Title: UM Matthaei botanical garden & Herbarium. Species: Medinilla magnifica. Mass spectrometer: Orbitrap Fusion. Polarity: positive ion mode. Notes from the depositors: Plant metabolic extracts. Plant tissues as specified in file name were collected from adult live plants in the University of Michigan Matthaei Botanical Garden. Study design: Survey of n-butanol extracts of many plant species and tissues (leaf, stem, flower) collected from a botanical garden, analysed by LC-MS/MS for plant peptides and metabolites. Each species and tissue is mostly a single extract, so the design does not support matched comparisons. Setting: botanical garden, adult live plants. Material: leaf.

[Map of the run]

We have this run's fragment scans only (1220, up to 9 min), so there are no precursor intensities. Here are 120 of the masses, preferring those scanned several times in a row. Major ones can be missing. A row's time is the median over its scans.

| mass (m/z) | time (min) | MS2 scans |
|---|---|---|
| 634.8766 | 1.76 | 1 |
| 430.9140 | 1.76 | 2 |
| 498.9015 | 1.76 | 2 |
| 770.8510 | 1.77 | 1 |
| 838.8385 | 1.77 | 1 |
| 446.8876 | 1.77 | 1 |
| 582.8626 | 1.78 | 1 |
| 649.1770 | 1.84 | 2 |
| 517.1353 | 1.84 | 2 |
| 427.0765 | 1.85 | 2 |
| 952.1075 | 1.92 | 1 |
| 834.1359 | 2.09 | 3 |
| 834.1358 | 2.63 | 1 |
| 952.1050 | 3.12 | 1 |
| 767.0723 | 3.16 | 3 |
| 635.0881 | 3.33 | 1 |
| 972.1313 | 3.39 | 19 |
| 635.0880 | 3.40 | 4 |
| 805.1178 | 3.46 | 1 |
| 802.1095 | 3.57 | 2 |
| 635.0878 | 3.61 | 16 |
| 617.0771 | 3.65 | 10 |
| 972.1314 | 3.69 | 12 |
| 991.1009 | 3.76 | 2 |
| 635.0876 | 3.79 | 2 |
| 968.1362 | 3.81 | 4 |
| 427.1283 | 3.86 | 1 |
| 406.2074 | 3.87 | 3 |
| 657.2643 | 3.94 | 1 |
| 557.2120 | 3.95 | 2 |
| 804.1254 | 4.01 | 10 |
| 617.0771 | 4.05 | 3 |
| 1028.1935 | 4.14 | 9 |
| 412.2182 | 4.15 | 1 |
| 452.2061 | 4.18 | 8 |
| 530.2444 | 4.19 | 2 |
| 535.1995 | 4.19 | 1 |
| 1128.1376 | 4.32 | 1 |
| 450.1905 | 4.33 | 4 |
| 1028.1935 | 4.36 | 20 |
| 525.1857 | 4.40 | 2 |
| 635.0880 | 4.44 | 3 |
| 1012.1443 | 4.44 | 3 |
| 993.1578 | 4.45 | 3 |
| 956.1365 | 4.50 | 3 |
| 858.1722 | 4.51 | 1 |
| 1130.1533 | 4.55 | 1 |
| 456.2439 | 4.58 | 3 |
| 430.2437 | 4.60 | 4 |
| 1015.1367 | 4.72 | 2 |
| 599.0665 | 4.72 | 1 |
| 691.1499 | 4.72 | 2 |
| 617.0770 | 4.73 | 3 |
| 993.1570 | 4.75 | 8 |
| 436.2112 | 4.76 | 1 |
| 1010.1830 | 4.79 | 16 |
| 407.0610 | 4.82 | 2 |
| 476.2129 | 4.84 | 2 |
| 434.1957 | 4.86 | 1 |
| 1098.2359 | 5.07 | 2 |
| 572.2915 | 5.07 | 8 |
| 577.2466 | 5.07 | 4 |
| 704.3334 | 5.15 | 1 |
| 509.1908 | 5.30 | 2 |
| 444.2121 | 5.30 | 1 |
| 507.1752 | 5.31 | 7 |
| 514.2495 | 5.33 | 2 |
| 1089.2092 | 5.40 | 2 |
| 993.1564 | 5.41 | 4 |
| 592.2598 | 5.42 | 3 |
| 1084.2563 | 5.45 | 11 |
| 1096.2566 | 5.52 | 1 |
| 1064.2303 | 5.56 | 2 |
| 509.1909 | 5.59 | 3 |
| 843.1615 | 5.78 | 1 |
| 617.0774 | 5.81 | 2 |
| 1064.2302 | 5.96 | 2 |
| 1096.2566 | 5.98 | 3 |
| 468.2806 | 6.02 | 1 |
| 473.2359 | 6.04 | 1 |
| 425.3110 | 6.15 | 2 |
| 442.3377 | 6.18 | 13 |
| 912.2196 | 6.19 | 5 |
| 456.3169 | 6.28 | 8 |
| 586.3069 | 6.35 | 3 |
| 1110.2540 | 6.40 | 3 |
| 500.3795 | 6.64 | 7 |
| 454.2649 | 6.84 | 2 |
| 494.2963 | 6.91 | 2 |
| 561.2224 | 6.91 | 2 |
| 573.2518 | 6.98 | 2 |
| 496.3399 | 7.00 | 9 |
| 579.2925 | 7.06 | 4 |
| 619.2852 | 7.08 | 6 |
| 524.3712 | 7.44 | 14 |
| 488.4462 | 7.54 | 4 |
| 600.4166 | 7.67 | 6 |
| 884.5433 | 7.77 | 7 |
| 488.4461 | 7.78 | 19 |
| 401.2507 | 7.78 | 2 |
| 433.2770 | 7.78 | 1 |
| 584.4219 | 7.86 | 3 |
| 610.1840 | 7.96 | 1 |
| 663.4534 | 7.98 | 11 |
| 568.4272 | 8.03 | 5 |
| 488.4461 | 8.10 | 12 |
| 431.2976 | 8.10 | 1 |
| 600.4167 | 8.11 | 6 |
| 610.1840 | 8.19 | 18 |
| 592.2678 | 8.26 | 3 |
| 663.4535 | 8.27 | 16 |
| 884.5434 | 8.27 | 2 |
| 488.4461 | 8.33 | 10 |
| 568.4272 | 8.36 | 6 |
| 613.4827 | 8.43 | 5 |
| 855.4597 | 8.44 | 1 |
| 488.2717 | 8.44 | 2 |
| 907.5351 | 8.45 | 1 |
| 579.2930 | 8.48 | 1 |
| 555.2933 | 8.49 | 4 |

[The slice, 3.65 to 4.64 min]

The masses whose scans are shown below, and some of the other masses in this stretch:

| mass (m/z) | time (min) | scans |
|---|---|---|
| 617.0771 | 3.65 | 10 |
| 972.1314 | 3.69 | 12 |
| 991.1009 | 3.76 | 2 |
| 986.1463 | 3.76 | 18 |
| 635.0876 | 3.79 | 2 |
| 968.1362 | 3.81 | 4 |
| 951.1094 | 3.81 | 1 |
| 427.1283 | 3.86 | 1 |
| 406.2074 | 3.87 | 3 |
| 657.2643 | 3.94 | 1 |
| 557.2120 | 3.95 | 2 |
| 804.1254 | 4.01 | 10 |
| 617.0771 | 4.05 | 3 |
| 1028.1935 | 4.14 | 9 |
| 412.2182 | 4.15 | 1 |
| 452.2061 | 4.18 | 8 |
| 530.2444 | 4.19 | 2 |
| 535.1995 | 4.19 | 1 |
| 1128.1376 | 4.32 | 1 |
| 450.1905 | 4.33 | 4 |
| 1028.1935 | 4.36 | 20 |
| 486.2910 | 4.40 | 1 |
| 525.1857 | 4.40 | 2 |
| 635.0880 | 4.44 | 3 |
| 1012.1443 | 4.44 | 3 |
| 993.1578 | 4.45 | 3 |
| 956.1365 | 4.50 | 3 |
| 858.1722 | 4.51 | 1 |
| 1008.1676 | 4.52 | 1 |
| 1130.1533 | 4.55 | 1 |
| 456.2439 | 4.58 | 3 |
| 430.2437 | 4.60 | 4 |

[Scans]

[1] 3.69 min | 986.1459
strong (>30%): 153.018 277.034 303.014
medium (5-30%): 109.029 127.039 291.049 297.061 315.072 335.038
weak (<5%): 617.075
C42H36NO27+; most likely C42H32O27 as [M+NH4]+. No structure assigned.
Peak formulas, by exact mass:
  109.029 = C6H5O2+
  127.039 = C6H7O3+
  153.018 = C7H5O4+
  277.034 = C13H9O7+
  291.049 = C14H11O7+
  297.061 = C13H13O8+
  315.072 = C13H15O9+
  617.075 = C27H21O17+
Possible structures for C42H32O27 [M+NH4]+ (probability):
  COC(=O)c1cc(O)c(O)c(O)c1Oc1cc(C(=O)OC2OC3COC(=O)c4cc(O)c(O)c(O)c4-c4c(cc(O)c(O)c4O)C(=O)OC3C(OC(=O)c3cc(O)c(O)c(O)c3)C2O)cc(O)c1O (in silico): 9%
  COC(=O)CC1C(=O)OC2C3COC(=O)c4cc(O)c(O)c(O)c4-c4c(cc(O)c(O)c4O)C(=O)OC2C(OC(=O)c2cc(O)c(O)c4c2C1C(O)C(=O)O4)C(OC(=O)c1cc(O)c(O)c(O)c1)O3: 5%
  COC1OC2COC(=O)c3cc(O)c(O)c(O)c3-c3c(cc(O)c(O)c3O)C(=O)OC2C(OC(=O)c2cc(O)c(O)c(O)c2)C1OC(=O)c1cc(O)c(O)c(O)c1Oc1cc(C(=O)O)cc(O)c1O: 4%
  something else: 82%

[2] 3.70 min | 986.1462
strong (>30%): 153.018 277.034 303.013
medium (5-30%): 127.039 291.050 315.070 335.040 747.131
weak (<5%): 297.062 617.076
C42H36NO27+; most likely C42H32O27 as [M+NH4]+. No structure assigned.
Peak formulas, by exact mass:
  127.039 = C6H7O3+
  153.018 = C7H5O4+
  277.034 = C13H9O7+
  291.050 = C14H11O7+
  297.062 = C13H13O8+
  315.070 = C13H15O9+
  335.040 = C15H11O9+
  617.076 = C27H21O17+
  747.131 = C40H27O15+
Possible structures for C42H32O27 [M+NH4]+ (probability):
  COC(=O)c1cc(O)c(O)c(O)c1Oc1cc(C(=O)OC2OC3COC(=O)c4cc(O)c(O)c(O)c4-c4c(cc(O)c(O)c4O)C(=O)OC3C(OC(=O)c3cc(O)c(O)c(O)c3)C2O)cc(O)c1O (in silico): 9%
  COC(=O)CC1C(=O)OC2C3COC(=O)c4cc(O)c(O)c(O)c4-c4c(cc(O)c(O)c4O)C(=O)OC2C(OC(=O)c2cc(O)c(O)c4c2C1C(O)C(=O)O4)C(OC(=O)c1cc(O)c(O)c(O)c1)O3: 5%
  COC1OC2COC(=O)c3cc(O)c(O)c(O)c3-c3c(cc(O)c(O)c3O)C(=O)OC2C(OC(=O)c2cc(O)c(O)c(O)c2)C1OC(=O)c1cc(O)c(O)c(O)c1Oc1cc(C(=O)O)cc(O)c1O: 4%
  something else: 82%

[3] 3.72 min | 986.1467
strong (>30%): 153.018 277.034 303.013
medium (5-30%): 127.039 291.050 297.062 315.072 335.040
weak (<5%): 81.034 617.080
C42H36NO27+; most likely C42H32O27 as [M+NH4]+. No structure assigned.
Peak formulas, by exact mass:
  81.034 = C5H5O+
  127.039 = C6H7O3+
  153.018 = C7H5O4+
  277.034 = C13H9O7+
  291.050 = C14H11O7+
  297.062 = C13H13O8+
  315.072 = C13H15O9+
  335.040 = C15H11O9+
Possible structures for C42H32O27 [M+NH4]+ (probability):
  COC(=O)c1cc(O)c(O)c(O)c1Oc1cc(C(=O)OC2OC3COC(=O)c4cc(O)c(O)c(O)c4-c4c(cc(O)c(O)c4O)C(=O)OC3C(OC(=O)c3cc(O)c(O)c(O)c3)C2O)cc(O)c1O (in silico): 9%
  COC(=O)CC1C(=O)OC2C3COC(=O)c4cc(O)c(O)c(O)c4-c4c(cc(O)c(O)c4O)C(=O)OC2C(OC(=O)c2cc(O)c(O)c4c2C1C(O)C(=O)O4)C(OC(=O)c1cc(O)c(O)c(O)c1)O3: 5%
  COC1OC2COC(=O)c3cc(O)c(O)c(O)c3-c3c(cc(O)c(O)c3O)C(=O)OC2C(OC(=O)c2cc(O)c(O)c(O)c2)C1OC(=O)c1cc(O)c(O)c(O)c1Oc1cc(C(=O)O)cc(O)c1O: 4%
  something else: 82%

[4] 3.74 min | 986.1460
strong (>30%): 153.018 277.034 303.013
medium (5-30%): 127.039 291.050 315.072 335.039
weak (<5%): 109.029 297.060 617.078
C42H36NO27+; most likely C42H32O27 as [M+NH4]+. No structure assigned.
Peak formulas, by exact mass:
  127.039 = C6H7O3+
  153.018 = C7H5O4+
  277.034 = C13H9O7+
  291.050 = C14H11O7+
  297.060 = C13H13O8+
  315.072 = C13H15O9+
  335.039 = C15H11O9+
  617.078 = C27H21O17+
Possible structures for C42H32O27 [M+NH4]+ (probability):
  COC(=O)c1cc(O)c(O)c(O)c1Oc1cc(C(=O)OC2OC3COC(=O)c4cc(O)c(O)c(O)c4-c4c(cc(O)c(O)c4O)C(=O)OC3C(OC(=O)c3cc(O)c(O)c(O)c3)C2O)cc(O)c1O (in silico): 9%
  COC(=O)CC1C(=O)OC2C3COC(=O)c4cc(O)c(O)c(O)c4-c4c(cc(O)c(O)c4O)C(=O)OC2C(OC(=O)c2cc(O)c(O)c4c2C1C(O)C(=O)O4)C(OC(=O)c1cc(O)c(O)c(O)c1)O3: 5%
  COC1OC2COC(=O)c3cc(O)c(O)c(O)c3-c3c(cc(O)c(O)c3O)C(=O)OC2C(OC(=O)c2cc(O)c(O)c(O)c2)C1OC(=O)c1cc(O)c(O)c(O)c1Oc1cc(C(=O)O)cc(O)c1O: 4%
  something else: 82%

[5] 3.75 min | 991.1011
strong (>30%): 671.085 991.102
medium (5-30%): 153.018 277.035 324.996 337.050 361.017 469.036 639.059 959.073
Best ion formula, uncertain: C42H32NaO27+.
Peak formulas, by exact mass:
  153.018 = C7H5O4+
  277.035 = C13H9O7+
  361.017 = C14H10NaO10+
  959.073 = C41H28NaO26+ loss of CH4O
  991.102 = C42H32NaO27+ (precursor)
Possible structures for C42H32O27 [M+Na]+ (probability):
  C=C1OC(C(=O)O)C(C(=CC(=O)O)C(=O)OC2C3COC(=O)c4cc(O)c(O)c(O)c4-c4c(cc(O)c(O)c4O)C(=O)OC2C(O)C(OC(=O)c2cc(O)c(O)c(O)c2)O3)c2c1cc(O)c(O)c2O: 13%
  Cc1c(O)c(O)cc2c1C(C(=CC(=O)O)C(=O)OC1C3COC(=O)c4cc(O)c(O)c(O)c4-c4c(cc(O)c(O)c4O)C(=O)OC1C(O)C(OC(=O)c1cc(O)c(O)c(O)c1)O3)C(C(=O)O)OC2=O: 3%
  something else: 84%

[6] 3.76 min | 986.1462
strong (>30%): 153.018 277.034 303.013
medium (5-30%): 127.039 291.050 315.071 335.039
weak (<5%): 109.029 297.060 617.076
C42H36NO27+; most likely C42H32O27 as [M+NH4]+. No structure assigned. Likely class: Tannins.
Peak formulas, by exact mass:
  109.029 = C6H5O2+
  127.039 = C6H7O3+
  153.018 = C7H5O4+
  277.034 = C13H9O7+
  291.050 = C14H11O7+
  315.071 = C13H15O9+
  335.039 = C15H11O9+
  617.076 = C27H21O17+
Possible structures for C42H32O27 [M+NH4]+ (probability):
  COC(=O)c1cc(O)c(O)c(O)c1Oc1cc(C(=O)OC2OC3COC(=O)c4cc(O)c(O)c(O)c4-c4c(cc(O)c(O)c4O)C(=O)OC3C(OC(=O)c3cc(O)c(O)c(O)c3)C2O)cc(O)c1O (in silico): 9%
  COC(=O)CC1C(=O)OC2C3COC(=O)c4cc(O)c(O)c(O)c4-c4c(cc(O)c(O)c4O)C(=O)OC2C(OC(=O)c2cc(O)c(O)c4c2C1C(O)C(=O)O4)C(OC(=O)c1cc(O)c(O)c(O)c1)O3: 5%
  COC1OC2COC(=O)c3cc(O)c(O)c(O)c3-c3c(cc(O)c(O)c3O)C(=O)OC2C(OC(=O)c2cc(O)c(O)c(O)c2)C1OC(=O)c1cc(O)c(O)c(O)c1Oc1cc(C(=O)O)cc(O)c1O: 4%
  something else: 82%

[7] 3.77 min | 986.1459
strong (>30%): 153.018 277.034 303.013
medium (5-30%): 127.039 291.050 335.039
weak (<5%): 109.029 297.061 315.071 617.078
C42H36NO27+; most likely C42H32O27 as [M+NH4]+. No structure assigned.
Peak formulas, by exact mass:
  127.039 = C6H7O3+
  153.018 = C7H5O4+
  277.034 = C13H9O7+
  291.050 = C14H11O7+
  297.061 = C13H13O8+
  315.071 = C13H15O9+
  335.039 = C15H11O9+
  617.078 = C27H21O17+
Possible structures for C42H32O27 [M+NH4]+ (probability):
  COC(=O)c1cc(O)c(O)c(O)c1Oc1cc(C(=O)OC2OC3COC(=O)c4cc(O)c(O)c(O)c4-c4c(cc(O)c(O)c4O)C(=O)OC3C(OC(=O)c3cc(O)c(O)c(O)c3)C2O)cc(O)c1O (in silico): 9%
  COC(=O)CC1C(=O)OC2C3COC(=O)c4cc(O)c(O)c(O)c4-c4c(cc(O)c(O)c4O)C(=O)OC2C(OC(=O)c2cc(O)c(O)c4c2C1C(O)C(=O)O4)C(OC(=O)c1cc(O)c(O)c(O)c1)O3: 5%
  COC1OC2COC(=O)c3cc(O)c(O)c(O)c3-c3c(cc(O)c(O)c3O)C(=O)OC2C(OC(=O)c2cc(O)c(O)c(O)c2)C1OC(=O)c1cc(O)c(O)c(O)c1Oc1cc(C(=O)O)cc(O)c1O: 4%
  something else: 82%

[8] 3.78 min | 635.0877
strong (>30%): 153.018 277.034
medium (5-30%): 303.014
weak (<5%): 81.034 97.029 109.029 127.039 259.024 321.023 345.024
The ion is C27H23O18+.
Peak formulas, by exact mass:
  153.018 = C7H5O4+
  277.034 = C13H9O7+

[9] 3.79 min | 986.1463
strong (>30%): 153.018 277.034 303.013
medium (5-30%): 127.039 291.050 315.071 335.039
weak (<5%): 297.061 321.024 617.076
C42H36NO27+; most likely C42H32O27 as [M+NH4]+. No structure assigned.
Peak formulas, by exact mass:
  127.039 = C6H7O3+
  153.018 = C7H5O4+
  277.034 = C13H9O7+
  291.050 = C14H11O7+
  315.071 = C13H15O9+
  335.039 = C15H11O9+
Possible structures for C42H32O27 [M+NH4]+ (probability):
  COC(=O)c1cc(O)c(O)c(O)c1Oc1cc(C(=O)OC2OC3COC(=O)c4cc(O)c(O)c(O)c4-c4c(cc(O)c(O)c4O)C(=O)OC3C(OC(=O)c3cc(O)c(O)c(O)c3)C2O)cc(O)c1O (in silico): 9%
  COC(=O)CC1C(=O)OC2C3COC(=O)c4cc(O)c(O)c(O)c4-c4c(cc(O)c(O)c4O)C(=O)OC2C(OC(=O)c2cc(O)c(O)c4c2C1C(O)C(=O)O4)C(OC(=O)c1cc(O)c(O)c(O)c1)O3: 5%
  COC1OC2COC(=O)c3cc(O)c(O)c(O)c3-c3c(cc(O)c(O)c3O)C(=O)OC2C(OC(=O)c2cc(O)c(O)c(O)c2)C1OC(=O)c1cc(O)c(O)c(O)c1Oc1cc(C(=O)O)cc(O)c1O: 4%
  something else: 82%

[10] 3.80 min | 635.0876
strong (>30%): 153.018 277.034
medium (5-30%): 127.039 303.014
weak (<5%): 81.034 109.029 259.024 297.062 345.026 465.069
The ion is C27H23O18+.
Peak formulas, by exact mass:
  127.039 = C6H7O3+
  153.018 = C7H5O4+
  277.034 = C13H9O7+

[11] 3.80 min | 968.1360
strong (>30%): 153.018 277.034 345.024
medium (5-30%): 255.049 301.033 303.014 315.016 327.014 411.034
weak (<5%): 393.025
The ion is C42H34NO26+. This ion alone may not settle the call.
Peak formulas, by exact mass:
  153.018 = C7H5O4+
  255.049 = C11H11O7+
  277.034 = C13H9O7+
  301.033 = C15H9O7+
  345.024 = C16H9O9+
  411.034 = C20H11O10+

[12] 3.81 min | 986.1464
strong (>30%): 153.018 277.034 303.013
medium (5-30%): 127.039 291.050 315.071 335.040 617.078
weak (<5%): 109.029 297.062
C42H36NO27+; most likely C42H32O27 as [M+NH4]+. No structure assigned. Likely class: Tannins.
Peak formulas, by exact mass:
  127.039 = C6H7O3+
  153.018 = C7H5O4+
  277.034 = C13H9O7+
  291.050 = C14H11O7+
  297.062 = C13H13O8+
  315.071 = C13H15O9+
  335.040 = C15H11O9+
  617.078 = C27H21O17+
Possible structures for C42H32O27 [M+NH4]+ (probability):
  COC(=O)c1cc(O)c(O)c(O)c1Oc1cc(C(=O)OC2OC3COC(=O)c4cc(O)c(O)c(O)c4-c4c(cc(O)c(O)c4O)C(=O)OC3C(OC(=O)c3cc(O)c(O)c(O)c3)C2O)cc(O)c1O (in silico): 9%
  COC(=O)CC1C(=O)OC2C3COC(=O)c4cc(O)c(O)c(O)c4-c4c(cc(O)c(O)c4O)C(=O)OC2C(OC(=O)c2cc(O)c(O)c4c2C1C(O)C(=O)O4)C(OC(=O)c1cc(O)c(O)c(O)c1)O3: 5%
  COC1OC2COC(=O)c3cc(O)c(O)c(O)c3-c3c(cc(O)c(O)c3O)C(=O)OC2C(OC(=O)c2cc(O)c(O)c(O)c2)C1OC(=O)c1cc(O)c(O)c(O)c1Oc1cc(C(=O)O)cc(O)c1O: 4%
  something else: 82%

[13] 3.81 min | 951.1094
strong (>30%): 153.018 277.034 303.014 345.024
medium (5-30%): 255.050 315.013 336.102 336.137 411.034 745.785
Best ion formula, uncertain: C42H31O26+.
Peak formulas, by exact mass:
  153.018 = C7H5O4+
  255.050 = C11H11O7+
  277.034 = C13H9O7+
  345.024 = C16H9O9+
  411.034 = C20H11O10+
Possible structures for C42H30O26 [M+H]+ (probability):
  COC(=O)c1cc(O)c(O)c(O)c1C1c2c(O)c(O)c(O)c3c2C(=O)OC1C(C1OC(=O)c2cc(O)c(O)c(O)c2-c2c(cc(O)c(O)c2O)C(=O)OCC1O)OC(=O)c1cc(O)c(O)c(O)c1-3: 13%
  something else: 87%

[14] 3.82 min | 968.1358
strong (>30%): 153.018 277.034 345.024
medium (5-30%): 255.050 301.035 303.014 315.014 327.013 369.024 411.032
Best ion formula, uncertain: C42H34NO26+. This ion alone may not settle the call.
Peak formulas, by exact mass:
  153.018 = C7H5O4+
  255.050 = C11H11O7+
  277.034 = C13H9O7+
  301.035 = C15H9O7+
  345.024 = C16H9O9+

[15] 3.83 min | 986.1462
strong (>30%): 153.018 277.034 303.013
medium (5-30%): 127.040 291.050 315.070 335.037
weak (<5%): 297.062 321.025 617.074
C42H36NO27+; most likely C42H32O27 as [M+NH4]+. No structure assigned. Likely class: Tannins.
Peak formulas, by exact mass:
  127.040 = C6H7O3+
  153.018 = C7H5O4+
  277.034 = C13H9O7+
  291.050 = C14H11O7+
  315.070 = C13H15O9+
  321.025 = C14H9O9+
Possible structures for C42H32O27 [M+NH4]+ (probability):
  COC(=O)c1cc(O)c(O)c(O)c1Oc1cc(C(=O)OC2OC3COC(=O)c4cc(O)c(O)c(O)c4-c4c(cc(O)c(O)c4O)C(=O)OC3C(OC(=O)c3cc(O)c(O)c(O)c3)C2O)cc(O)c1O (in silico): 9%
  COC(=O)CC1C(=O)OC2C3COC(=O)c4cc(O)c(O)c(O)c4-c4c(cc(O)c(O)c4O)C(=O)OC2C(OC(=O)c2cc(O)c(O)c4c2C1C(O)C(=O)O4)C(OC(=O)c1cc(O)c(O)c(O)c1)O3: 5%
  COC1OC2COC(=O)c3cc(O)c(O)c(O)c3-c3c(cc(O)c(O)c3O)C(=O)OC2C(OC(=O)c2cc(O)c(O)c(O)c2)C1OC(=O)c1cc(O)c(O)c(O)c1Oc1cc(C(=O)O)cc(O)c1O: 4%
  something else: 82%

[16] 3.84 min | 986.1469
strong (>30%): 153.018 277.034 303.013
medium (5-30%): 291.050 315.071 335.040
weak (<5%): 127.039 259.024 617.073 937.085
C42H36NO27+; most likely C42H32O27 as [M+NH4]+. No structure assigned.
Peak formulas, by exact mass:
  127.039 = C6H7O3+
  153.018 = C7H5O4+
  277.034 = C13H9O7+
  291.050 = C14H11O7+
  315.071 = C13H15O9+
  335.040 = C15H11O9+
Possible structures for C42H32O27 [M+NH4]+ (probability):
  COC(=O)c1cc(O)c(O)c(O)c1Oc1cc(C(=O)OC2OC3COC(=O)c4cc(O)c(O)c(O)c4-c4c(cc(O)c(O)c4O)C(=O)OC3C(OC(=O)c3cc(O)c(O)c(O)c3)C2O)cc(O)c1O (in silico): 9%
  COC(=O)CC1C(=O)OC2C3COC(=O)c4cc(O)c(O)c(O)c4-c4c(cc(O)c(O)c4O)C(=O)OC2C(OC(=O)c2cc(O)c(O)c4c2C1C(O)C(=O)O4)C(OC(=O)c1cc(O)c(O)c(O)c1)O3: 5%
  COC1OC2COC(=O)c3cc(O)c(O)c(O)c3-c3c(cc(O)c(O)c3O)C(=O)OC2C(OC(=O)c2cc(O)c(O)c(O)c2)C1OC(=O)c1cc(O)c(O)c(O)c1Oc1cc(C(=O)O)cc(O)c1O: 4%
  something else: 82%

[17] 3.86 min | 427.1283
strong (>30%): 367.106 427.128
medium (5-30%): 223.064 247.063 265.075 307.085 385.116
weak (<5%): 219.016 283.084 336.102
Reads as metal adduct ion.

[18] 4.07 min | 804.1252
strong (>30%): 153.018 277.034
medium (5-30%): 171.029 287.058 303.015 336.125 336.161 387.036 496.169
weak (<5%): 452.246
Tentatively O=C(OC1OC2COC(=O)c3cc(O)c(O)c(O)c3-c3c(cc(O)c(O)c3O)C(=O)OC(C2O)C1OC(=O)c1cc(O)c(O)c(O)c1)c1cc(O)c(O)c(O)c1 or a related isomer (C34H26O22, [M+NH4]+).
Peak formulas, by exact mass:
  153.018 = C7H5O4+
  171.029 = C7H7O5+
  277.034 = C13H9O7+
  336.125 = C20H18NO4+
  336.161 = C21H22NO3+
  387.036 = C18H11O10+

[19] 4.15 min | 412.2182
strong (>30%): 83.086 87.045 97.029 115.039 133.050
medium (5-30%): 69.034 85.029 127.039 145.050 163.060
Tentatively CC(C)=CCCOC1OC(COC2OCC(O)(CO)C2O)C(O)C(O)C1O or a related isomer (C17H30O10, [M+NH4]+). Likely class: Fatty Acyls.
Peak formulas, by exact mass:
  69.034 = C4H5O+
  83.086 = C6H11+
  85.029 = C4H5O2+
  87.045 = C4H7O2+
  97.029 = C5H5O2+
  115.039 = C5H7O3+
  127.039 = C6H7O3+
  133.050 = C5H9O4+
  145.050 = C6H9O4+
  163.060 = C6H11O5+

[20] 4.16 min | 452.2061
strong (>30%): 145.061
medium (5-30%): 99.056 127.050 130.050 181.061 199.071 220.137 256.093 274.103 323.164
C18H34N3O8S+; most likely C18H33N3O8S as [M+H]+. No structure assigned. Likely class: Carboxylic acids and derivatives.
Peak formulas, by exact mass:
  99.056 = C4H7N2O+
  127.050 = C5H7N2O2+
  130.050 = C5H8NO3+
  145.061 = C5H9N2O3+
  181.061 = C8H9N2O3+
  199.071 = C8H11N2O4+
  220.137 = C10H22NO2S+
  256.093 = C10H14N3O5+
  274.103 = C10H16N3O6+ loss of C8H18O2S
  323.164 = C13H27N2O5S+ loss of C5H7NO3
Possible structures for C18H33N3O8S [M+H]+ (probability):
  CCCCCCCCS(=O)(=O)CC(NC(=O)CCC(N)C(=O)O)C(=O)NCC(=O)O (in silico): 16%
  something else: 84%

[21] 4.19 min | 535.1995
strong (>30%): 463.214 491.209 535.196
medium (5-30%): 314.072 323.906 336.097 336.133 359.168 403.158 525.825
C21H36NaO14+; most likely C21H36O14 as [M+Na]+. No structure assigned. Likely class: Fatty Acyls. This ion alone may not settle the call.
Peak formulas, by exact mass:
  359.168 = C15H28NaO8+ loss of C6H8O6
  403.158 = C16H28NaO10+ loss of C5H8O4
  463.214 = C19H36NaO11+ loss of C2O3
  491.209 = C20H36NaO12+ loss of CO2
  535.196 = C21H36NaO14+ (precursor)

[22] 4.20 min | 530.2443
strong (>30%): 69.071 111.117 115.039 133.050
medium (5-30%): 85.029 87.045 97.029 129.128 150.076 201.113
Comes out with scan 21, and together they fit one molecule, C21H36O14, as [M+Na]+ there and [M+NH4]+ here. So this ion is probably C21H40NO14+.
Peak formulas, by exact mass:
  69.071 = C5H9+
  85.029 = C4H5O2+
  87.045 = C4H7O2+
  97.029 = C5H5O2+
  111.117 = C8H15+
  115.039 = C5H7O3+
  129.128 = C8H17O+
  133.050 = C5H9O4+
  150.076 = C5H12NO4+
  201.113 = C10H17O4+

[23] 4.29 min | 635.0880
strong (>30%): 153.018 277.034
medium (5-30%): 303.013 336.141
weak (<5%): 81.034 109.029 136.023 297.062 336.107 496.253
C27H23O18+; most likely C27H22O18 as [M+H]+. No structure assigned.
Peak formulas, by exact mass:
  109.029 = C6H5O2+
  153.018 = C7H5O4+
  277.034 = C13H9O7+

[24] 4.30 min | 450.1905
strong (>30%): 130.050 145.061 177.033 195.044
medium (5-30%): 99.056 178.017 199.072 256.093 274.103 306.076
C18H32N3O8S+; most likely C18H31N3O8S as [M+H]+. No structure assigned.
Peak formulas, by exact mass:
  99.056 = C4H7N2O+
  130.050 = C5H8NO3+
  145.061 = C5H9N2O3+
  178.017 = C5H8NO4S+
  199.072 = C8H11N2O4+
  256.093 = C10H14N3O5+ loss of C8H18O3S
  274.103 = C10H16N3O6+ loss of C8H16O2S
  306.076 = C10H16N3O6S+ loss of C8H16O2

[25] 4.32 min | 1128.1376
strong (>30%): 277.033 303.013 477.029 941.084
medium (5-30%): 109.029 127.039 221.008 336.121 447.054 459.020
Fragments with one fitting formula: 127.039 C6H7O3+, 109.029 C6H5O2+.

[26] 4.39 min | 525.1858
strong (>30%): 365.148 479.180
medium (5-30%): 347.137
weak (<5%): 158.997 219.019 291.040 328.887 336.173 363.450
Neutral losses: CH2O2 to 479.180. Candidate ion formulas, none certain: C27H29N2O9+ 0.56; C23H35NaO10P+ 0.26. Top candidate: [M+H]+ of C27H28N2O9. Assuming C27H29N2O9+: assigned product ions: 479.180 C26H27N2O7+, 365.148 C21H21N2O4+.

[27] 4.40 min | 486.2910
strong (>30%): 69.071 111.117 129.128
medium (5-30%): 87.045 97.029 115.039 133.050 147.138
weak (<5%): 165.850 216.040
C21H44NO11+; most likely C21H40O11 as [M+NH4]+. No structure assigned.
Peak formulas, by exact mass:
  69.071 = C5H9+
  87.045 = C4H7O2+
  97.029 = C5H5O2+
  111.117 = C8H15+
  115.039 = C5H7O3+
  129.128 = C8H17O+
  133.050 = C5H9O4+
  147.138 = C8H19O2+

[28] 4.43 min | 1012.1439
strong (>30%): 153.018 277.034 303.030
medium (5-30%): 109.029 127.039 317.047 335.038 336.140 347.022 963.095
Fragments with one fitting formula: 109.029 C6H5O2+.

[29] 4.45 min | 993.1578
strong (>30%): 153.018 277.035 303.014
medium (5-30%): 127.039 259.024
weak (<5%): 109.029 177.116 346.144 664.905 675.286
Best ion formula, uncertain: C43H38NaO26+. This ion alone may not settle the call.
Peak formulas, by exact mass:
  109.029 = C6H5O2+
  127.039 = C6H7O3+
  153.018 = C7H5O4+
  259.024 = C13H7O6+
  277.035 = C13H9O7+

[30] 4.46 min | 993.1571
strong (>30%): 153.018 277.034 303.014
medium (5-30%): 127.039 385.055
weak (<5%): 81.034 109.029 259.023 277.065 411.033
Best ion formula, uncertain: C43H38NaO26+. This ion alone may not settle the call.
Peak formulas, by exact mass:
  81.034 = C5H5O+
  109.029 = C6H5O2+
  127.039 = C6H7O3+
  153.018 = C7H5O4+
  259.023 = C11H8NaO6+
  277.034 = C13H9O7+

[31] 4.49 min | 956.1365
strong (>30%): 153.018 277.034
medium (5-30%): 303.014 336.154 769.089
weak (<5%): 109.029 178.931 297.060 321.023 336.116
Tentatively Tellimagrandin II, O=C(OC1OC2COC(=O)c3cc(O)c(O)c(O)c3-c3c(cc(O)c(O)c3O)C(=O)OC2C(OC(=O)c2cc(O)c(O)c(O)c2)C1OC(=O)c1cc(O)c(O)c(O)c1)c1cc(O)c(O)c(O)c1 or a related isomer (C41H30O26, [M+NH4]+).
Peak formulas, by exact mass:
  153.018 = C7H5O4+
  277.034 = C13H9O7+
  769.089 = C34H25O21+ loss of C7H9NO5
Possible structures for C41H30O26 [M+NH4]+ (probability):
  Tellimagrandin II, O=C(OC1OC2COC(=O)c3cc(O)c(O)c(O)c3-c3c(cc(O)c(O)c3O)C(=O)OC2C(OC(=O)c2cc(O)c(O)c(O)c2)C1OC(=O)c1cc(O)c(O)c(O)c1)c1cc(O)c(O)c(O)c1: 33%
  Nupharin A, O=C(OCC1OC(OC(=O)c2cc(O)c(O)c(O)c2)C(OC(=O)c2cc(O)c(O)c(O)c2)C2OC(=O)c3cc(O)c(O)c(O)c3-c3c(cc(O)c(O)c3O)C(=O)OC12)c1cc(O)c(O)c(O)c1: 17%
  Punicafolin, O=C(OC1OC2COC(=O)c3cc(O)c(O)c(O)c3-c3c(cc(O)c(O)c3O)C(=O)OC(C2OC(=O)c2cc(O)c(O)c(O)c2)C1OC(=O)c1cc(O)c(O)c(O)c1)c1cc(O)c(O)c(O)c1: 5%
  O=C1C(O)=CC2C(=O)OC3C(OC(=O)c4cc(O)c(O)c(O)c4)OC(COC(=O)c4cc(O)c(O)c(O)c4)C(OC(=O)c4cc(O)c(O)c(O)c4C2=C1O)C3OC(=O)c1cc(O)c(O)c(O)c1: 4%
  something else: 41%

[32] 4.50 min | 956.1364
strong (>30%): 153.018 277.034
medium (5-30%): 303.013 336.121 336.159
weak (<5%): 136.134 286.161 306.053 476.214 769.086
Tentatively Tellimagrandin II, O=C(OC1OC2COC(=O)c3cc(O)c(O)c(O)c3-c3c(cc(O)c(O)c3O)C(=O)OC2C(OC(=O)c2cc(O)c(O)c(O)c2)C1OC(=O)c1cc(O)c(O)c(O)c1)c1cc(O)c(O)c(O)c1 or a related isomer (C41H30O26, [M+NH4]+).
Peak formulas, by exact mass:
  153.018 = C7H5O4+
  277.034 = C13H9O7+
  336.159 = C21H22NO3+
Possible structures for C41H30O26 [M+NH4]+ (probability):
  Tellimagrandin II, O=C(OC1OC2COC(=O)c3cc(O)c(O)c(O)c3-c3c(cc(O)c(O)c3O)C(=O)OC2C(OC(=O)c2cc(O)c(O)c(O)c2)C1OC(=O)c1cc(O)c(O)c(O)c1)c1cc(O)c(O)c(O)c1: 33%
  Nupharin A, O=C(OCC1OC(OC(=O)c2cc(O)c(O)c(O)c2)C(OC(=O)c2cc(O)c(O)c(O)c2)C2OC(=O)c3cc(O)c(O)c(O)c3-c3c(cc(O)c(O)c3O)C(=O)OC12)c1cc(O)c(O)c(O)c1: 17%
  Punicafolin, O=C(OC1OC2COC(=O)c3cc(O)c(O)c(O)c3-c3c(cc(O)c(O)c3O)C(=O)OC(C2OC(=O)c2cc(O)c(O)c(O)c2)C1OC(=O)c1cc(O)c(O)c(O)c1)c1cc(O)c(O)c(O)c1: 5%
  O=C1C(O)=CC2C(=O)OC3C(OC(=O)c4cc(O)c(O)c(O)c4)OC(COC(=O)c4cc(O)c(O)c(O)c4)C(OC(=O)c4cc(O)c(O)c(O)c4C2=C1O)C3OC(=O)c1cc(O)c(O)c(O)c1: 4%
  something else: 41%

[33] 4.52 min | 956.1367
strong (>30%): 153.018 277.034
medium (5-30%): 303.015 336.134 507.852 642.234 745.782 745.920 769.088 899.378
Tentatively Tellimagrandin II, O=C(OC1OC2COC(=O)c3cc(O)c(O)c(O)c3-c3c(cc(O)c(O)c3O)C(=O)OC2C(OC(=O)c2cc(O)c(O)c(O)c2)C1OC(=O)c1cc(O)c(O)c(O)c1)c1cc(O)c(O)c(O)c1 or a related isomer (C41H30O26, [M+NH4]+).
Peak formulas, by exact mass:
  153.018 = C7H5O4+
  277.034 = C13H9O7+
  336.134 = C21H20O4+•
  769.088 = C34H25O21+ loss of C7H9NO5
Possible structures for C41H30O26 [M+NH4]+ (probability):
  Tellimagrandin II, O=C(OC1OC2COC(=O)c3cc(O)c(O)c(O)c3-c3c(cc(O)c(O)c3O)C(=O)OC2C(OC(=O)c2cc(O)c(O)c(O)c2)C1OC(=O)c1cc(O)c(O)c(O)c1)c1cc(O)c(O)c(O)c1: 33%
  Nupharin A, O=C(OCC1OC(OC(=O)c2cc(O)c(O)c(O)c2)C(OC(=O)c2cc(O)c(O)c(O)c2)C2OC(=O)c3cc(O)c(O)c(O)c3-c3c(cc(O)c(O)c3O)C(=O)OC12)c1cc(O)c(O)c(O)c1: 17%
  Punicafolin, O=C(OC1OC2COC(=O)c3cc(O)c(O)c(O)c3-c3c(cc(O)c(O)c3O)C(=O)OC(C2OC(=O)c2cc(O)c(O)c(O)c2)C1OC(=O)c1cc(O)c(O)c(O)c1)c1cc(O)c(O)c(O)c1: 5%
  O=C1C(O)=CC2C(=O)OC3C(OC(=O)c4cc(O)c(O)c(O)c4)OC(COC(=O)c4cc(O)c(O)c(O)c4)C(OC(=O)c4cc(O)c(O)c(O)c4C2=C1O)C3OC(=O)c1cc(O)c(O)c(O)c1: 4%
  something else: 41%

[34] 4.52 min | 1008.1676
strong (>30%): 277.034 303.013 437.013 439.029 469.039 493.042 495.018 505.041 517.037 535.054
Best ion formula, uncertain: C45H38NO26+.
Peak formulas, by exact mass:
  277.034 = C13H9O7+
  439.029 = C21H11O11+
  469.039 = C22H13O12+
  493.042 = C24H13O12+
  505.041 = C25H13O12+

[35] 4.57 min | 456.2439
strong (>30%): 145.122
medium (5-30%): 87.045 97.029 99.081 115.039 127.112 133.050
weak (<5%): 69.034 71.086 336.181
C19H38NO11+; most likely C19H34O11 as [M+NH4]+. No structure assigned.
Peak formulas, by exact mass:
  71.086 = C5H11+
  87.045 = C4H7O2+
  97.029 = C5H5O2+
  99.081 = C6H11O+
  115.039 = C5H7O3+
  127.112 = C8H15O+
  133.050 = C5H9O4+
  145.122 = C8H17O2+
Possible structures for C19H34O11 [M+NH4]+ (probability):
  CCCCCC(=O)CCOC1OC(COC2OCC(O)(CO)C2O)C(O)C(O)C1O (in silico): 9%
  CCCCCC(=O)CCOC1OC(CO)C(O)C(O)C1OC1OCC(O)(CO)C1O (in silico): 3%
  something else: 88%

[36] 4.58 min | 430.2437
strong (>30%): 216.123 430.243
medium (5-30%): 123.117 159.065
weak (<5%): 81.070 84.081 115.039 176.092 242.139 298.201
[M+H]+ of C21H35NO8, probably COC(=O)CCC(=O)OCCN1C(C)(C)CC(OC(=O)CCC(=O)OC)CC1(C)C.
Peak formulas, by exact mass:
  115.039 = C5H7O3+ (piece *C(=O)CCC(=O)OC)
  123.117 = C9H15+
  159.065 = C7H11O4+ (piece *CCOC(=O)CCC(=O)OC)
  176.092 = C7H14NO4+
  216.123 = C10H18NO4+
  242.139 = C12H20NO4+ loss of C9H16O4
  430.243 = C21H36NO8+ (precursor)
Possible structures for C21H35NO8 [M+H]+ (probability):
  COC(=O)CCC(=O)OCCN1C(C)(C)CC(OC(=O)CCC(=O)OC)CC1(C)C: 77%
  something else: 23%

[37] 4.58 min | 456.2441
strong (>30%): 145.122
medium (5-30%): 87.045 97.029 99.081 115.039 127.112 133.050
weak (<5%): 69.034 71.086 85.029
C19H38NO11+; most likely C19H34O11 as [M+NH4]+. No structure assigned.
Peak formulas, by exact mass:
  87.045 = C4H7O2+
  97.029 = C5H5O2+
  99.081 = C6H11O+
  115.039 = C5H7O3+
  127.112 = C8H15O+
  133.050 = C5H9O4+
  145.122 = C8H17O2+
Possible structures for C19H34O11 [M+NH4]+ (probability):
  CCCCCC(=O)CCOC1OC(COC2OCC(O)(CO)C2O)C(O)C(O)C1O (in silico): 9%
  CCCCCC(=O)CCOC1OC(CO)C(O)C(O)C1OC1OCC(O)(CO)C1O (in silico): 3%
  something else: 88%

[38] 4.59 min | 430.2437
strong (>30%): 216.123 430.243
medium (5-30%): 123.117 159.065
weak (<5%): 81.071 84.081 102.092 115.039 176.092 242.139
[M+H]+ of C21H35NO8, probably COC(=O)CCC(=O)OCCN1C(C)(C)CC(OC(=O)CCC(=O)OC)CC1(C)C.
Peak formulas, by exact mass:
  115.039 = C5H7O3+ (piece *C(=O)CCC(=O)OC)
  123.117 = C9H15+
  159.065 = C7H11O4+ (piece *CCOC(=O)CCC(=O)OC)
  176.092 = C7H14NO4+
  216.123 = C10H18NO4+
  430.243 = C21H36NO8+ (precursor)
Possible structures for C21H35NO8 [M+H]+ (probability):
  COC(=O)CCC(=O)OCCN1C(C)(C)CC(OC(=O)CCC(=O)OC)CC1(C)C: 77%
  something else: 23%

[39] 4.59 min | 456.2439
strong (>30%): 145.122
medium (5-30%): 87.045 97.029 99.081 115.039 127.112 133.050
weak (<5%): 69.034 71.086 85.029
C19H38NO11+; most likely C19H34O11 as [M+NH4]+. No structure assigned. Likely class: Fatty Acyls.
Peak formulas, by exact mass:
  87.045 = C4H7O2+
  97.029 = C5H5O2+
  99.081 = C6H11O+
  115.039 = C5H7O3+
  127.112 = C8H15O+
  133.050 = C5H9O4+
  145.122 = C8H17O2+
Possible structures for C19H34O11 [M+NH4]+ (probability):
  CCCCCC(=O)CCOC1OC(COC2OCC(O)(CO)C2O)C(O)C(O)C1O (in silico): 9%
  CCCCCC(=O)CCOC1OC(CO)C(O)C(O)C1OC1OCC(O)(CO)C1O (in silico): 3%
  something else: 88%

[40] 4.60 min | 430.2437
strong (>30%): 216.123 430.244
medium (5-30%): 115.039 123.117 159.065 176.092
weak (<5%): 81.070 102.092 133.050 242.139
[M+H]+ of C21H35NO8, probably COC(=O)CCC(=O)OCCN1C(C)(C)CC(OC(=O)CCC(=O)OC)CC1(C)C.
Peak formulas, by exact mass:
  115.039 = C5H7O3+ (piece *C(=O)CCC(=O)OC)
  123.117 = C9H15+
  159.065 = C7H11O4+ (piece *CCOC(=O)CCC(=O)OC)
  176.092 = C7H14NO4+
  216.123 = C10H18NO4+
  242.139 = C12H20NO4+ loss of C9H16O4
  430.244 = C21H36NO8+ (precursor)
Possible structures for C21H35NO8 [M+H]+ (probability):
  COC(=O)CCC(=O)OCCN1C(C)(C)CC(OC(=O)CCC(=O)OC)CC1(C)C: 77%
  something else: 23%

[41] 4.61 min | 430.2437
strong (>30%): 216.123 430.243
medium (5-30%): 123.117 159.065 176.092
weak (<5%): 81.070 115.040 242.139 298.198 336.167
[M+H]+ of C21H35NO8, probably COC(=O)CCC(=O)OCCN1C(C)(C)CC(OC(=O)CCC(=O)OC)CC1(C)C.
Peak formulas, by exact mass:
  123.117 = C9H15+
  159.065 = C7H11O4+ (piece *CCOC(=O)CCC(=O)OC)
  176.092 = C7H14NO4+
  216.123 = C10H18NO4+
  242.139 = C12H20NO4+ loss of C9H16O4
  336.167 = C14H26NO8+ loss of C7H10
  430.243 = C21H36NO8+ (precursor)
Possible structures for C21H35NO8 [M+H]+ (probability):
  COC(=O)CCC(=O)OCCN1C(C)(C)CC(OC(=O)CCC(=O)OC)CC1(C)C: 76%
  something else: 24%

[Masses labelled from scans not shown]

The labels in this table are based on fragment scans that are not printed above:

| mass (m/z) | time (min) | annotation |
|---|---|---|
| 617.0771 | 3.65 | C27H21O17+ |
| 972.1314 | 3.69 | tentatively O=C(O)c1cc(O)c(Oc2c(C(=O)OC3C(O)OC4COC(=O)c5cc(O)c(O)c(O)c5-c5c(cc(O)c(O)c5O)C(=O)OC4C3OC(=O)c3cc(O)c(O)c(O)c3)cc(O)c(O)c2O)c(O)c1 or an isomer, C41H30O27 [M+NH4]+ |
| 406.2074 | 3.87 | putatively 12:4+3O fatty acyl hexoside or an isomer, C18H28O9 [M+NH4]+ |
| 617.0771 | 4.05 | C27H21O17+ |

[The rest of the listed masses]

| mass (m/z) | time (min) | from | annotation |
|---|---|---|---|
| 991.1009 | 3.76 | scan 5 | tentatively C42H32NaO27+ |
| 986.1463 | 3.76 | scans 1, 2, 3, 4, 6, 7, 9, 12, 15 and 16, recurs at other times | probably C42H32O27 [M+NH4]+ (perhaps background, or a peak's tail) |
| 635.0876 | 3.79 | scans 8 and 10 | C27H23O18+ |
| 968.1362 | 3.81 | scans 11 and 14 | probably C42H34NO26+ |
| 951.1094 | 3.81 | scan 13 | tentatively C42H31O26+ |
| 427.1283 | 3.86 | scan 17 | probably a metal adduct ion |
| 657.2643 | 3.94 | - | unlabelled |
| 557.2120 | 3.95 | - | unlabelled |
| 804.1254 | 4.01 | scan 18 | tentatively O=C(OC1OC2COC(=O)c3cc(O)c(O)c(O)c3-c3c(cc(O)c(O)c3O)C(=O)OC(C2O)C1OC(=O)c1cc(O)c(O)c(O)c1)c1cc(O)c(O)c(O)c1 or an isomer, C34H26O22 [M+NH4]+ |
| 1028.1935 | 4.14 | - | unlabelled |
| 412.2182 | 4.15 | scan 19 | tentatively CC(C)=CCCOC1OC(COC2OCC(O)(CO)C2O)C(O)C(O)C1O or an isomer, C17H30O10 [M+NH4]+ |
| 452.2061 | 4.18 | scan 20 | probably C18H33N3O8S [M+H]+ |
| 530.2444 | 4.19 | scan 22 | probably C21H36O14 [M+NH4]+ |
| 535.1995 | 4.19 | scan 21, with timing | probably [M+Na]+ of the molecule that gives 530.2444 (C21H36O14) |
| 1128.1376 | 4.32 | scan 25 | unlabelled |
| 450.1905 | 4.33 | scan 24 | probably C18H31N3O8S [M+H]+ |
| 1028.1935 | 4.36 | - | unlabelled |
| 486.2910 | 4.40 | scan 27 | probably C21H40O11 [M+NH4]+ |
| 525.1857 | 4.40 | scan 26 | unlabelled |
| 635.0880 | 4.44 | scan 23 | probably C27H22O18 [M+H]+ |
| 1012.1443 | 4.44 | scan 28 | unlabelled |
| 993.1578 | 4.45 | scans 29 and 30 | tentatively C43H38NaO26+ |
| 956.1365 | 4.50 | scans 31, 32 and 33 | tentatively Tellimagrandin II or an isomer, C41H30O26 [M+NH4]+ |
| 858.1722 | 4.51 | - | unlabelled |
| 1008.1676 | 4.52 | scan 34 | tentatively C45H38NO26+ |
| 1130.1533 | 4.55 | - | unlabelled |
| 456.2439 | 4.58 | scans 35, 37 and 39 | probably C19H34O11 [M+NH4]+ |
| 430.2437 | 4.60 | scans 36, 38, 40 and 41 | likely COC(=O)CCC(=O)OCCN1C(C)(C)CC(OC(=O)CCC(=O)OC)CC1(C)C, C21H35NO8 [M+H]+, usually a lab contaminant |

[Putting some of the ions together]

- At 4.19 min, 2 masses probably come from one molecule, C21H36O14: 530.2444 [M+NH4]+ and 535.1995 [M+Na]+.